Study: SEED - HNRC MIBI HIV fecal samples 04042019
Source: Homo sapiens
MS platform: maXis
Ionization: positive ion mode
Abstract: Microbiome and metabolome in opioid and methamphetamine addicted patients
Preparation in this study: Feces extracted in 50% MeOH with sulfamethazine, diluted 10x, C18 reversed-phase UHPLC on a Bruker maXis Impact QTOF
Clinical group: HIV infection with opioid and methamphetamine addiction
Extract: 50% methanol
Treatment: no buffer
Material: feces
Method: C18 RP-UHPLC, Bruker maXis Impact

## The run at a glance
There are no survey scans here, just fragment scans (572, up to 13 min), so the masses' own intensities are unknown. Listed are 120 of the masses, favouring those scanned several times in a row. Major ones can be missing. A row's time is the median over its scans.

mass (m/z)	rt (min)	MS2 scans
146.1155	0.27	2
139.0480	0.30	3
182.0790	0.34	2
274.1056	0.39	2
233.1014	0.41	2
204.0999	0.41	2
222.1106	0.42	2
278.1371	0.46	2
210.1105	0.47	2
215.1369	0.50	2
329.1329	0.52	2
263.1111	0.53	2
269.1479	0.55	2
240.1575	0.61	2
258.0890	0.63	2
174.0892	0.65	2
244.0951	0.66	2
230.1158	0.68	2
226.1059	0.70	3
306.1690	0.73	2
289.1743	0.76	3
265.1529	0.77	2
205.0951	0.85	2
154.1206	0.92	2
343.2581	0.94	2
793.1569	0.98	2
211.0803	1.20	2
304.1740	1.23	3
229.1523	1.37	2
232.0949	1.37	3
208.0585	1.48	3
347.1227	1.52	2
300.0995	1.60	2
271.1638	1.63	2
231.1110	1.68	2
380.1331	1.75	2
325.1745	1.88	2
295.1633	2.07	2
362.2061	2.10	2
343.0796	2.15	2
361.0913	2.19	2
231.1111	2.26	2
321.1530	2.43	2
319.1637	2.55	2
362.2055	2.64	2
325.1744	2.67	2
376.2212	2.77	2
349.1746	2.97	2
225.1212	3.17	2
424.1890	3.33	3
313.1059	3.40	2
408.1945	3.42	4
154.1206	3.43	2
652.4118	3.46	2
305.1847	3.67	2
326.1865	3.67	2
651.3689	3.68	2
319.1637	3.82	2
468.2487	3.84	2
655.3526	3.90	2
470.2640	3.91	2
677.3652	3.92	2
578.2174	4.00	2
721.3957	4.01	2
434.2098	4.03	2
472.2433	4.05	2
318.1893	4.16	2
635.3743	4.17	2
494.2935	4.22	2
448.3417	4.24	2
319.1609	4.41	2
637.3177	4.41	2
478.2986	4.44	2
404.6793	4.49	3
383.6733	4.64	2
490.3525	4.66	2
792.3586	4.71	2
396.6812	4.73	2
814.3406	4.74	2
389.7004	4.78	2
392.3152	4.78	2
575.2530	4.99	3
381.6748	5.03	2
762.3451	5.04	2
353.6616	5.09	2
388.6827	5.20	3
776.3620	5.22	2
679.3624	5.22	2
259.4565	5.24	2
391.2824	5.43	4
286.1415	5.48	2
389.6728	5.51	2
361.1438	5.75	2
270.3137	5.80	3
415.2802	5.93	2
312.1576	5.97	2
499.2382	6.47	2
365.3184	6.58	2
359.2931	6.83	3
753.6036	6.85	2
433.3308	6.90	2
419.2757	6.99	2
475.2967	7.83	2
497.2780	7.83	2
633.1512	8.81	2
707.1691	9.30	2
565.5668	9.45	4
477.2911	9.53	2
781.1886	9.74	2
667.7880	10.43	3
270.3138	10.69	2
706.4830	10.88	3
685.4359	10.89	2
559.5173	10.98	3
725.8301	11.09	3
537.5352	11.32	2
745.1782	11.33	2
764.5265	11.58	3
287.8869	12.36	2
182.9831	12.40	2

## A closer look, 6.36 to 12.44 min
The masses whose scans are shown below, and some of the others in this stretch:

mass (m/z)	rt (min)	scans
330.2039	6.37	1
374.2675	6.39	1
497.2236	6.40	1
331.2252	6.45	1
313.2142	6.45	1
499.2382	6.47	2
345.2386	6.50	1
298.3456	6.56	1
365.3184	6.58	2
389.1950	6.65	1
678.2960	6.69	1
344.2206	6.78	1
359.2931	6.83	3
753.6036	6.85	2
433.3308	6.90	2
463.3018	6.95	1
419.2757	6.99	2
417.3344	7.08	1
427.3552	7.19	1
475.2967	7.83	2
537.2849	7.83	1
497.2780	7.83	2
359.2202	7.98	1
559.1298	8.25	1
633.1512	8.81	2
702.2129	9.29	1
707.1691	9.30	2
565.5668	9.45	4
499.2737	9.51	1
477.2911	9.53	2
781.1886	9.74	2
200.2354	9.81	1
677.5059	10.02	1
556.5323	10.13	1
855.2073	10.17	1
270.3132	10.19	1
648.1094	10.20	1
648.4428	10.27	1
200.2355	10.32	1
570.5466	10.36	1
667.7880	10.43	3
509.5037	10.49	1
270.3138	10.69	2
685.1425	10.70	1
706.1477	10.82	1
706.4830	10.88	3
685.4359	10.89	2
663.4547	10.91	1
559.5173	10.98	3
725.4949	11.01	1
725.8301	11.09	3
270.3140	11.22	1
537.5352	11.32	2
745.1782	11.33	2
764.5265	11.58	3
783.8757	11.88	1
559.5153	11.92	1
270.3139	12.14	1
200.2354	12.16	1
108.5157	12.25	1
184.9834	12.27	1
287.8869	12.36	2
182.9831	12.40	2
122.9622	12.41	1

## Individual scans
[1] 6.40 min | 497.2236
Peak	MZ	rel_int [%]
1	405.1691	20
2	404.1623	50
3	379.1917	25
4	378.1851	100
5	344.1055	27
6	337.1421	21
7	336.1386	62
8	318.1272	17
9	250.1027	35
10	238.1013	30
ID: C31H30FN2O3+; most likely C31H29FN2O3 as [M+H]+. No structure assigned. (p = 0.88). Likely class: Pyrroles.
Peak assignments: m/z 238.1013 C16H13FN+ | m/z 318.1272 C21H17FNO+ | m/z 336.1386 C21H19FNO2+ | m/z 344.1055 C22H15FNO2+ | m/z 378.1851 C24H25FNO2+

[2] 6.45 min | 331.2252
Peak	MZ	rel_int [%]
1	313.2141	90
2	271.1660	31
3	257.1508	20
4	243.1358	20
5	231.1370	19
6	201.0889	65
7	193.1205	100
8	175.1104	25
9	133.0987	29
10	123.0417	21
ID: Tentatively 11-Hydroxy-THC, CCCCCc1cc(O)c2c(c1)OC(C)(C)C1CCC(CO)=CC21 or a related isomer (C21H30O3, [M+H]+). (p = 0.69).
Peak assignments: m/z 123.0417 C7H7O2+ | m/z 133.0987 C10H13+ | m/z 175.1104 C12H15O+ | m/z 193.1205 C12H17O2+ | m/z 201.0889 C13H13O2+ | m/z 231.1370 C15H19O2+ | m/z 243.1358 C16H19O2+ (C5H12O lost) | m/z 257.1508 C17H21O2+ (C4H10O lost) | m/z 271.1660 C18H23O2+ (C3H8O lost) | m/z 313.2141 C21H29O2+ (H2O lost)
Chance of each structure for C21H30O3 [M+H]+: 11-Hydroxy-THC, CCCCCc1cc(O)c2c(c1)OC(C)(C)C1CCC(CO)=CC21 0.37 | 7-Hydroxycannabidiol, C=C(C)C1CCC(CO)=CC1c1c(O)cc(CCCCC)cc1O 0.18 | 8-Hydroxy-delta-9-THC, CCCCCc1cc(O)c2c(c1)OC(C)(C)C1CC(O)C(C)=CC21 0.11 | 6beta-hydroxycannabidiol, C=C(C)C1CC(O)C(C)=CC1c1c(O)cc(CCCCC)cc1O 0.09 | CCCCCc1cc(O)c2c(c1)OC(C)(C)C1CC=C(C)C(O)C21 0.04 | other 0.21

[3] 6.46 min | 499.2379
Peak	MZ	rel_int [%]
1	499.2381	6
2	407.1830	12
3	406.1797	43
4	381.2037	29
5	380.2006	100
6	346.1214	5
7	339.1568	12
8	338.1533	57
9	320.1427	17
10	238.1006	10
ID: [M+H]+ of C31H31FN2O3; best candidate, uncertain: CC(C)c1c(C(=O)Nc2ccccc2)c(-c2ccccc2)c(-c2ccc(F)cc2)n1CCCCC(=O)O. (p = 0.67). Likely class: Pyrroles. A better scan would help confirm this.
Peak assignments: m/z 238.1006 C16H13FN+ | m/z 338.1533 C21H21FNO2+ | m/z 346.1214 C22H17FNO2+ | m/z 380.2006 C24H27FNO2+ | m/z 499.2381 C31H32FN2O3+ (precursor)
Chance of each structure for C31H31FN2O3 [M+H]+: CC(C)c1c(C(=O)Nc2ccccc2)c(-c2ccccc2)c(-c2ccc(F)cc2)n1CCCCC(=O)O 0.67 | other 0.33

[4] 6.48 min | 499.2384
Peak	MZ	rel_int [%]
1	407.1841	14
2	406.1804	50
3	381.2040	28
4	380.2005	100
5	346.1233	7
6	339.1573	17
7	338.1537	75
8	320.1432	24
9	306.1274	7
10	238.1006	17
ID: C31H32FN2O3+; most likely C31H31FN2O3 as [M+H]+. No structure assigned. A better scan would help confirm this. (p = 0.90).
Peak assignments: m/z 238.1006 C16H13FN+ | m/z 306.1274 C20H17FNO+ | m/z 320.1432 C21H19FNO+ | m/z 338.1537 C21H21FNO2+ | m/z 380.2005 C24H27FNO2+
Chance of each structure for C31H31FN2O3 [M+H]+: CC(C)c1c(C(=O)Nc2ccccc2)c(-c2ccccc2)c(-c2ccc(F)cc2)n1CCCCC(=O)O 0.38 | CC(C)c1c(C(=O)Nc2ccccc2)c(-c2ccccc2)c(-c2ccc(F)cc2)n1CCC1OCCO1 0.20 | other 0.42

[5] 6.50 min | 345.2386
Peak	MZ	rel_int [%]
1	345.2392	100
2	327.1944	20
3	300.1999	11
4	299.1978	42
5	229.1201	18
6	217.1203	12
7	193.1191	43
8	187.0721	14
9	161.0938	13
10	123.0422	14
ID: Best ion formula, uncertain: C22H33O3+. The call may need more than this one scan. (p = 0.56).
Peak assignments: m/z 123.0422 C7H7O2+ | m/z 161.0938 C11H13O+ | m/z 187.0721 C12H11O2+ | m/z 193.1191 C12H17O2+ | m/z 217.1203 C14H17O2+ | m/z 229.1201 C15H17O2+ | m/z 299.1978 C20H27O2+ (C2H6O lost) | m/z 345.2392 C22H33O3+ (precursor)

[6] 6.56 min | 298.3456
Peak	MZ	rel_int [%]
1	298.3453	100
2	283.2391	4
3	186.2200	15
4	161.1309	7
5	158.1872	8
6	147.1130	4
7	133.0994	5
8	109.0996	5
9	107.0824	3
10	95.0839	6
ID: The ion is C20H44N+.

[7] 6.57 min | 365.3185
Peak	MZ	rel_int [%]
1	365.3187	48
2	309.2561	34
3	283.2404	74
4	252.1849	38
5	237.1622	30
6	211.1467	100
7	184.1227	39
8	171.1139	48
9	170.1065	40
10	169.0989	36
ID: Best ion formula, uncertain: C27H41+. (p = 0.75).
Peak assignments: m/z 169.0989 C13H13+ | m/z 171.1139 C13H15+ | m/z 211.1467 C16H19+ | m/z 237.1622 C18H21+ | m/z 283.2404 C21H31+ (C6H10 lost) | m/z 309.2561 C23H33+ (C4H8 lost) | m/z 365.3187 C27H41+ (precursor)
Chance of each structure: Cc1cc2c(c3c1C(C(C)CCCC(C)C)CC3)CCC1CC(O)CCC21C as [M+H-H2O]+ 0.09 | Cc1c2c(cc3c1CCC1(C)C3CCC1C(C)CCCC(C)C)C=CCC2 as [M+H]+ 0.05 | other 0.86

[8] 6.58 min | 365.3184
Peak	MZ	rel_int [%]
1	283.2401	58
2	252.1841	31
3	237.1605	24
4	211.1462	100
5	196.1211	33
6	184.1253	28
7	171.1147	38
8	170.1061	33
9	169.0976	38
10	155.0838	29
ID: Best ion formula, uncertain: C27H41+. (p = 0.75).
Peak assignments: m/z 155.0838 C12H11+ | m/z 171.1147 C13H15+ | m/z 211.1462 C16H19+ | m/z 237.1605 C18H21+ | m/z 283.2401 C21H31+ (C6H10 lost)
Chance of each structure: Cc1cc2c(c3c1C(C(C)CCCC(C)C)CC3)CCC1CC(O)CCC21C as [M+H-H2O]+ 0.09 | Cc1c2c(cc3c1CCC1(C)C3CCC1C(C)CCCC(C)C)C=CCC2 as [M+H]+ 0.05 | other 0.86

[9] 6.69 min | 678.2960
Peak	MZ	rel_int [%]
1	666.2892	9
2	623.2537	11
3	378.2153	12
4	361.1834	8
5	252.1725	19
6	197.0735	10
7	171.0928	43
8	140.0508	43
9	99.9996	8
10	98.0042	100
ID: No confident formula. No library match.

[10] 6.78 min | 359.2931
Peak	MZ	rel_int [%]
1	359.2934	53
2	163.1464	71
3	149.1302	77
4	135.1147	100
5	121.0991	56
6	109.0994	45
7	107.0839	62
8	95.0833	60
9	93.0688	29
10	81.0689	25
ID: The ion is C24H39O2+. (p = 1.00). Likely class: Steroids and steroid derivatives.
Peak assignments: m/z 81.0689 C6H9+ | m/z 93.0688 C7H9+ | m/z 95.0833 C7H11+ | m/z 107.0839 C8H11+ | m/z 109.0994 C8H13+ | m/z 121.0991 C9H13+ | m/z 135.1147 C10H15+ | m/z 149.1302 C11H17+ | m/z 163.1464 C12H19+ | m/z 359.2934 C24H39O2+ (precursor)

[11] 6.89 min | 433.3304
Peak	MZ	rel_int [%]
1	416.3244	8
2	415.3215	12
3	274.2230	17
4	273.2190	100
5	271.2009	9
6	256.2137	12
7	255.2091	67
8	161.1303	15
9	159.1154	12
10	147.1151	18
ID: Tentatively Barbourgenin, CC1C2C(CC3C4CCC5CC(O)CCC5(C)C4CCC32C)OC12CCC(CO)CO2 or a related isomer (C27H44O4, [M+H]+). (p = 0.50).
Peak assignments: m/z 147.1151 C11H15+ | m/z 159.1154 C12H15+ | m/z 161.1303 C12H17+ | m/z 255.2091 C19H27+ | m/z 271.2009 C19H27O+ | m/z 273.2190 C19H29O+

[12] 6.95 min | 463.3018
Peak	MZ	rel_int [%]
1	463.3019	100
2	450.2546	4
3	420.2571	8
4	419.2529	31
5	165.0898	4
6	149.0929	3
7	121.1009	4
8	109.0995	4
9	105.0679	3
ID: Best ion formula, uncertain: C25H44NaO6+. A better scan would help confirm this.

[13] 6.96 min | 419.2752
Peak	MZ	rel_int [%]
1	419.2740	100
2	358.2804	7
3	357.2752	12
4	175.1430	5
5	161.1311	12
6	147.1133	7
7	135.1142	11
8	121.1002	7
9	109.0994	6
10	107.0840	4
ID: Best ion formula, uncertain: C23H40NaO5+. A better scan would help confirm this. (p = 0.80).
Peak assignments: m/z 107.0840 C8H11+ | m/z 109.0994 C8H13+ | m/z 121.1002 C9H13+ | m/z 161.1311 C12H17+ | m/z 357.2752 C22H38NaO2+ (CH2O3 lost) | m/z 419.2740 C23H40NaO5+ (precursor)

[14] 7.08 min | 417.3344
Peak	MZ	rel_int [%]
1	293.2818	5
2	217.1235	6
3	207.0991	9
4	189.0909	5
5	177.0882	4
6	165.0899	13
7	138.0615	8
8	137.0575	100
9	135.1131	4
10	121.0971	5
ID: Best ion formula, uncertain: C27H45O3+. (p = 0.88).
Peak assignments: m/z 137.0575 C8H9O2+ | m/z 165.0899 C10H13O2+ | m/z 177.0882 C11H13O2+ | m/z 207.0991 C12H15O3+ | m/z 293.2818 C20H37O+

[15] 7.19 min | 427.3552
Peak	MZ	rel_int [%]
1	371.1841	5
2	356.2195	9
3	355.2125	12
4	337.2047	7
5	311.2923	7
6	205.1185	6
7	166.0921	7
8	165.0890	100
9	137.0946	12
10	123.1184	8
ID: Best ion formula, uncertain: C29H47O2+. (p = 0.59).
Peak assignments: m/z 137.0946 C9H13O+ | m/z 165.0890 C10H13O2+ | m/z 205.1185 C13H17O2+ | m/z 311.2923 C20H39O2+
Chance of each structure for C29H46O2 [M+H]+: CC(C)=CCCC(C)=CCCC(C)CCCC1(C)CCc2c(C)c(O)c(C)c(C)c2O1 0.44 | CC(C)=CCCC(C)=CCCC(C)=CCCC(C)CCc1c(C)c(O)c(C)c(C)c1O 0.04 | other 0.52

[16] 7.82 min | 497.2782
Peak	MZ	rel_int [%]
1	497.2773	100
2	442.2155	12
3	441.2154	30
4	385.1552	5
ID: [M+Na]+ of C28H43O4P; best candidate, uncertain: bis(2,4-ditert-butylphenyl) hydrogen phosphate, CC(C)(C)c1ccc(OP(=O)(O)Oc2ccc(C(C)(C)C)cc2C(C)(C)C)c(C(C)(C)C)c1. (p = 0.54). Likely class: Organic phosphoric acids and derivatives. This ion alone may not settle the call.
Peak assignments: m/z 441.2154 C24H35NaO4P+ (C4H8 lost) | m/z 497.2773 C28H43NaO4P+ (precursor)

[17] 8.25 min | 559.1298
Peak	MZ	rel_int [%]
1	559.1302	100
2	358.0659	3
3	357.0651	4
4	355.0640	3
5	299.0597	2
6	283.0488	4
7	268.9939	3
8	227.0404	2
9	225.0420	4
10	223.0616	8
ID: Likely siloxane background ion. A better scan would help confirm this. (p = 0.93)

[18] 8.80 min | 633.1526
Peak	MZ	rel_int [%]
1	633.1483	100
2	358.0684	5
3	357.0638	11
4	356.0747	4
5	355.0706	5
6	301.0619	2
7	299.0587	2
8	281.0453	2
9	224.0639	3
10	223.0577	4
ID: Candidate ion formulas, none certain: C28H29N2O15+ 0.09. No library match.

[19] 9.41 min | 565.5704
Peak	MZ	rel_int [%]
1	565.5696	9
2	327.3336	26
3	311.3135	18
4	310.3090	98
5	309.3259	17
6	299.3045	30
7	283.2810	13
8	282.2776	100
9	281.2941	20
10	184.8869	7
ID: Likely N-[2-(hexadecanoylamino)ethyl]octadecanamide, CCCCCCCCCCCCCCCCCC(=O)NCCNC(=O)CCCCCCCCCCCCCCC or a close isomer (C36H72N2O2, [M+H]+). (p = 0.73). Likely class: Fatty Acyls.
Peak assignments: m/z 281.2941 C18H37N2+ | m/z 282.2776 C18H36NO+ | m/z 299.3045 C18H39N2O+ | m/z 310.3090 C20H40NO+ | m/z 327.3336 C20H43N2O+

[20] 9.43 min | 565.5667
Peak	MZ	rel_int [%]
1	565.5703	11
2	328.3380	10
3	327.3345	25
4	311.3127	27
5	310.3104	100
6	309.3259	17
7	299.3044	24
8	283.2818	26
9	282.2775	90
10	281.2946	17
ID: The ion is C36H73N2O2+.

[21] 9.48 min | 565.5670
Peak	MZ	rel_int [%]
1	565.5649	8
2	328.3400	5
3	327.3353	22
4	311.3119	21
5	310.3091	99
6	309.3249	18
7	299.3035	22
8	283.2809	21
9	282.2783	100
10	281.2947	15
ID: Likely N-[2-(hexadecanoylamino)ethyl]octadecanamide, CCCCCCCCCCCCCCCCCC(=O)NCCNC(=O)CCCCCCCCCCCCCCC or a close isomer (C36H72N2O2, [M+H]+). (p = 0.73). Likely class: Fatty Acyls.
Peak assignments: m/z 282.2783 C18H36NO+ | m/z 299.3035 C18H39N2O+ | m/z 309.3249 C20H41N2+ | m/z 310.3091 C20H40NO+ | m/z 327.3353 C20H43N2O+ | m/z 565.5649 C36H73N2O2+ (precursor)

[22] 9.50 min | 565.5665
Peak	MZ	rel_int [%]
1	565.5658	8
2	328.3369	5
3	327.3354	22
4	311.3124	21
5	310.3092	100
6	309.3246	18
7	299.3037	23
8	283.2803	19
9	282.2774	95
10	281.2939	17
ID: Likely N-[2-(hexadecanoylamino)ethyl]octadecanamide, CCCCCCCCCCCCCCCCCC(=O)NCCNC(=O)CCCCCCCCCCCCCCC or a close isomer (C36H72N2O2, [M+H]+). (p = 0.73). Likely class: Fatty Acyls.
Peak assignments: m/z 281.2939 C18H37N2+ | m/z 282.2774 C18H36NO+ | m/z 299.3037 C18H39N2O+ | m/z 309.3246 C20H41N2+ | m/z 310.3092 C20H40NO+ | m/z 327.3354 C20H43N2O+ | m/z 565.5658 C36H73N2O2+ (precursor)

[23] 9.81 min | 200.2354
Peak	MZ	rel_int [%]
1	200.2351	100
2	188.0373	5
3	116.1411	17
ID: Best ion formula, uncertain: C13H30N+. A better scan would help confirm this. (p = 0.77).
Peak assignments: m/z 116.1411 C7H18N+ (C6H12 lost) | m/z 200.2351 C13H30N+ (precursor)

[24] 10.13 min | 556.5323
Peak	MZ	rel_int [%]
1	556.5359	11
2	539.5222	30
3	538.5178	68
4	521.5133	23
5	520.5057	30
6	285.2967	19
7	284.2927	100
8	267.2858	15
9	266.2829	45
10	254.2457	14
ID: Probably Cer 34:0;O3, C34H69NO4, as [M+H]+. (p = 0.86).
Peak assignments: m/z 254.2457 C16H32NO+ | m/z 266.2829 C18H36N+ | m/z 284.2927 C18H38NO+ | m/z 520.5057 C34H66NO2+ (2 H2O lost) | m/z 538.5178 C34H68NO3+ (H2O lost)

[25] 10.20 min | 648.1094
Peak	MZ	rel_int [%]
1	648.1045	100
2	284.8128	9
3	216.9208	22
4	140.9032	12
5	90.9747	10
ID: Likely inorganic or metal-containing ion. A better scan would help confirm this. (p = 0.53)

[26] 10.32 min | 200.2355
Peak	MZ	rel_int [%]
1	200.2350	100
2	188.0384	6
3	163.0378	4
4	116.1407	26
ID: The ion is C13H30N+. A better scan would help confirm this.

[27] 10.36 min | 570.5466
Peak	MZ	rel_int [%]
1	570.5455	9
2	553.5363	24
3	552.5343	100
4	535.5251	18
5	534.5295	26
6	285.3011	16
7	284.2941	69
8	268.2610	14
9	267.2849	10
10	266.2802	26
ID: The ion is C35H72NO4+.

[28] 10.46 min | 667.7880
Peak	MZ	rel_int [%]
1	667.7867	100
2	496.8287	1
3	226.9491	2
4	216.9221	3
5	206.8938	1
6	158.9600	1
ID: Likely inorganic or metal-containing ion. A better scan would help confirm this. (p = 0.78)

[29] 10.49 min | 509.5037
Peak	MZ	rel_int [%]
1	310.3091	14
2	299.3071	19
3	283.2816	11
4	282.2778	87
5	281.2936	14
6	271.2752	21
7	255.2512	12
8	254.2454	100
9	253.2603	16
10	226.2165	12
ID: Tentatively N-[2-(tetradecanoylamino)ethyl]hexadecanamide, CCCCCCCCCCCCCCCC(=O)NCCNC(=O)CCCCCCCCCCCCC or a related isomer (C32H64N2O2, [M+H]+). (p = 0.50). Likely class: Fatty Acyls.
Peak assignments: m/z 253.2603 C16H33N2+ | m/z 254.2454 C16H32NO+ | m/z 281.2936 C18H37N2+ | m/z 282.2778 C18H36NO+ | m/z 310.3091 C20H40NO+

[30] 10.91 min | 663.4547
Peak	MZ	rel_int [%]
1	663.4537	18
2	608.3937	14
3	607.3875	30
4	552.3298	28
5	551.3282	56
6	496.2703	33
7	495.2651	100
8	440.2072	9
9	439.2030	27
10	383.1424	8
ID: The ion is C42H64O4P+.

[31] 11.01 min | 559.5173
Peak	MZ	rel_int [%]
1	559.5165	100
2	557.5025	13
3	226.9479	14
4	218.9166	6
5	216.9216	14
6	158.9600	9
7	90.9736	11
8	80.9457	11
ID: Likely inorganic or metal-containing ion. (p = 0.80)

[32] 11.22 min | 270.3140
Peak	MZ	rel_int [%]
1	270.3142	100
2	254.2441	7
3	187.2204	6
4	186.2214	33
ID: The ion is C18H40N+. A better scan would help confirm this.

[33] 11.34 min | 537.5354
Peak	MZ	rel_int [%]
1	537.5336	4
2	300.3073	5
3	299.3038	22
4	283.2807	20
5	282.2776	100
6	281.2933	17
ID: Tentatively N-[2-(hexadecanoylamino)ethyl]hexadecanamide, CCCCCCCCCCCCCCCC(=O)NCCNC(=O)CCCCCCCCCCCCCCC or a related isomer (C34H68N2O2, [M+H]+). (p = 0.68). Likely class: Fatty Acyls.
Peak assignments: m/z 281.2933 C18H37N2+ | m/z 282.2776 C18H36NO+ | m/z 299.3038 C18H39N2O+ | m/z 537.5336 C34H69N2O2+ (precursor)

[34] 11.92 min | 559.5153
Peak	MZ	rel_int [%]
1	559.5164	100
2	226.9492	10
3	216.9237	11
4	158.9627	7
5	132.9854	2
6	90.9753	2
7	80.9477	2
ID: Likely inorganic or metal-containing ion. (p = 0.80)

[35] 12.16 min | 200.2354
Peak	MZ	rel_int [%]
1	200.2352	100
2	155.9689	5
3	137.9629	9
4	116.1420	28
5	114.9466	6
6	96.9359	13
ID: The ion is C13H30N+. A better scan would help confirm this.

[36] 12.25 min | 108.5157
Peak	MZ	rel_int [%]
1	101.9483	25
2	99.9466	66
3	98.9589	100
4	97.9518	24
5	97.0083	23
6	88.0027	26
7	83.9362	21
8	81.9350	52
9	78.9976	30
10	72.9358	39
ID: Likely inorganic or metal-containing ion. (p = 0.80)

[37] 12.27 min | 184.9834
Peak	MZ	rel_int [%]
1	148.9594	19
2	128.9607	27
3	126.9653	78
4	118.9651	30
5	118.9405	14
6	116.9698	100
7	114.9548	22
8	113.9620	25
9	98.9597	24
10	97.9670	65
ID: Likely inorganic or metal-containing ion. (p = 0.80)

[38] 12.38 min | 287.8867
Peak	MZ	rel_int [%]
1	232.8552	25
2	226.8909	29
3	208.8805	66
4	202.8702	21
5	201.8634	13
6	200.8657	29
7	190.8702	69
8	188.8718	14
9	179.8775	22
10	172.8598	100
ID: Likely inorganic or metal-containing ion. (p = 0.80)

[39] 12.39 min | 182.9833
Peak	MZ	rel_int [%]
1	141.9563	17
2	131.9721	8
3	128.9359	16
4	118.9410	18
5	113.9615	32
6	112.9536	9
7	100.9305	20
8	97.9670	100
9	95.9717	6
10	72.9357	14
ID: Likely inorganic or metal-containing ion. (p = 0.80)

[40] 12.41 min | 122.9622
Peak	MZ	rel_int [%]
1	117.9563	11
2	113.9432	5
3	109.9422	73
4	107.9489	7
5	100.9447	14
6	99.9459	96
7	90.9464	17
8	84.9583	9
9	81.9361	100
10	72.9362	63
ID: Likely inorganic or metal-containing ion. (p = 0.80)

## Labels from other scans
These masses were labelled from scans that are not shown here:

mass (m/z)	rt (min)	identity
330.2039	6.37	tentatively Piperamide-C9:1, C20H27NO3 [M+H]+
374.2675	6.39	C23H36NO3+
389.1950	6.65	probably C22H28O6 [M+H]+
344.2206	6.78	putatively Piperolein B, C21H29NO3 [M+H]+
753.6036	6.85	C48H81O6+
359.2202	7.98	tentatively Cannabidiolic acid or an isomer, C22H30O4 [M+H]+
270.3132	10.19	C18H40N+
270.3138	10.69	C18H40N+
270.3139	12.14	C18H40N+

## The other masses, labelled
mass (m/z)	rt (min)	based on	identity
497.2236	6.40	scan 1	probably C31H29FN2O3 [M+H]+
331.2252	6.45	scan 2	tentatively 11-Hydroxy-THC or an isomer, C21H30O3 [M+H]+
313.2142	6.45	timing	probably [M+H-H2O]+ of the molecule that gives 331.2252 (tentatively 11-Hydroxy-THC or an isomer)
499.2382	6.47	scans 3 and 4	tentatively CC(C)c1c(C(=O)Nc2ccccc2)c(-c2ccccc2)c(-c2ccc(F)cc2)n1CCCCC(=O)O, C31H31FN2O3 [M+H]+
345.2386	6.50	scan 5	tentatively C22H33O3+
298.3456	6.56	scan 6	probably C20H44N+
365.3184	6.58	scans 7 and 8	tentatively C27H41+
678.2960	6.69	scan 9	unknown
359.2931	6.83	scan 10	C24H39O2+
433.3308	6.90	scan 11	tentatively Barbourgenin or an isomer, C27H44O4 [M+H]+
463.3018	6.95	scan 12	tentatively C25H44NaO6+
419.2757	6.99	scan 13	tentatively C23H40NaO5+
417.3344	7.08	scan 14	tentatively C27H45O3+
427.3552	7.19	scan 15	tentatively C29H47O2+
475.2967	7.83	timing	probably [M+H]+ of the molecule that gives 497.2780 (C28H43O4P), usually a lab contaminant
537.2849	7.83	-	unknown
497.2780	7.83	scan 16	tentatively bis(2,4-ditert-butylphenyl) hydrogen phosphate, C28H43O4P [M+Na]+, usually a lab contaminant
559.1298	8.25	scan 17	probably a siloxane background ion
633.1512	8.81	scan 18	unknown
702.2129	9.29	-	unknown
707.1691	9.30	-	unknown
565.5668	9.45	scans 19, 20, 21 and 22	likely N-[2-(hexadecanoylamino)ethyl]octadecanamide or an isomer, C36H72N2O2 [M+H]+, usually a lab contaminant
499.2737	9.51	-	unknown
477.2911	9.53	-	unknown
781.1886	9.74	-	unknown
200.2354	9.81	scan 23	tentatively C13H30N+
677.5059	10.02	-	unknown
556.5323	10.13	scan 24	likely Cer 34:0;O3, C34H69NO4 [M+H]+
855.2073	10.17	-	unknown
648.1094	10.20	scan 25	probably an inorganic or metal-containing ion
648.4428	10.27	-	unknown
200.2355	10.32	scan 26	probably C13H30N+
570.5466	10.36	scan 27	probably C35H72NO4+
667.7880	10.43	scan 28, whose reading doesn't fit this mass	unknown
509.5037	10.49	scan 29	tentatively N-[2-(tetradecanoylamino)ethyl]hexadecanamide or an isomer, C32H64N2O2 [M+H]+, usually a lab contaminant
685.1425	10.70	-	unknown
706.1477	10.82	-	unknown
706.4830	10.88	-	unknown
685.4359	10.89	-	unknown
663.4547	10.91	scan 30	probably C42H64O4P+
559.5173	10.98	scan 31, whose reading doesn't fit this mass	unknown
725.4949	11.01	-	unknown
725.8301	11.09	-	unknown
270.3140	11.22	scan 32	probably C18H40N+
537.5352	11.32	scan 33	tentatively N-[2-(hexadecanoylamino)ethyl]hexadecanamide or an isomer, C34H68N2O2 [M+H]+, usually a lab contaminant
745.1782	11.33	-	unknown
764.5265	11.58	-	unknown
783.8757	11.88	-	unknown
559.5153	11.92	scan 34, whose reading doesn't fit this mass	unknown
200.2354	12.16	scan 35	probably C13H30N+
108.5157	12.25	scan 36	probably an inorganic or metal-containing ion
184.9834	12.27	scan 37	probably an inorganic or metal-containing ion
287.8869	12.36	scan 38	probably an inorganic or metal-containing ion
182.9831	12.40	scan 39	probably an inorganic or metal-containing ion
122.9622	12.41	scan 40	probably an inorganic or metal-containing ion

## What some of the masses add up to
- At 6.45 min, 2 masses probably come from one molecule, tentatively 11-Hydroxy-THC or an isomer (C21H30O3): 331.2252 [M+H]+ and 313.2142 [M+H-H2O]+.
- At 7.83 min, 2 masses probably come from one molecule, tentatively bis(2,4-ditert-butylphenyl) hydrogen phosphate (C28H43O4P), usually a lab contaminant: 497.2780 [M+Na]+ and 475.2967 [M+H]+.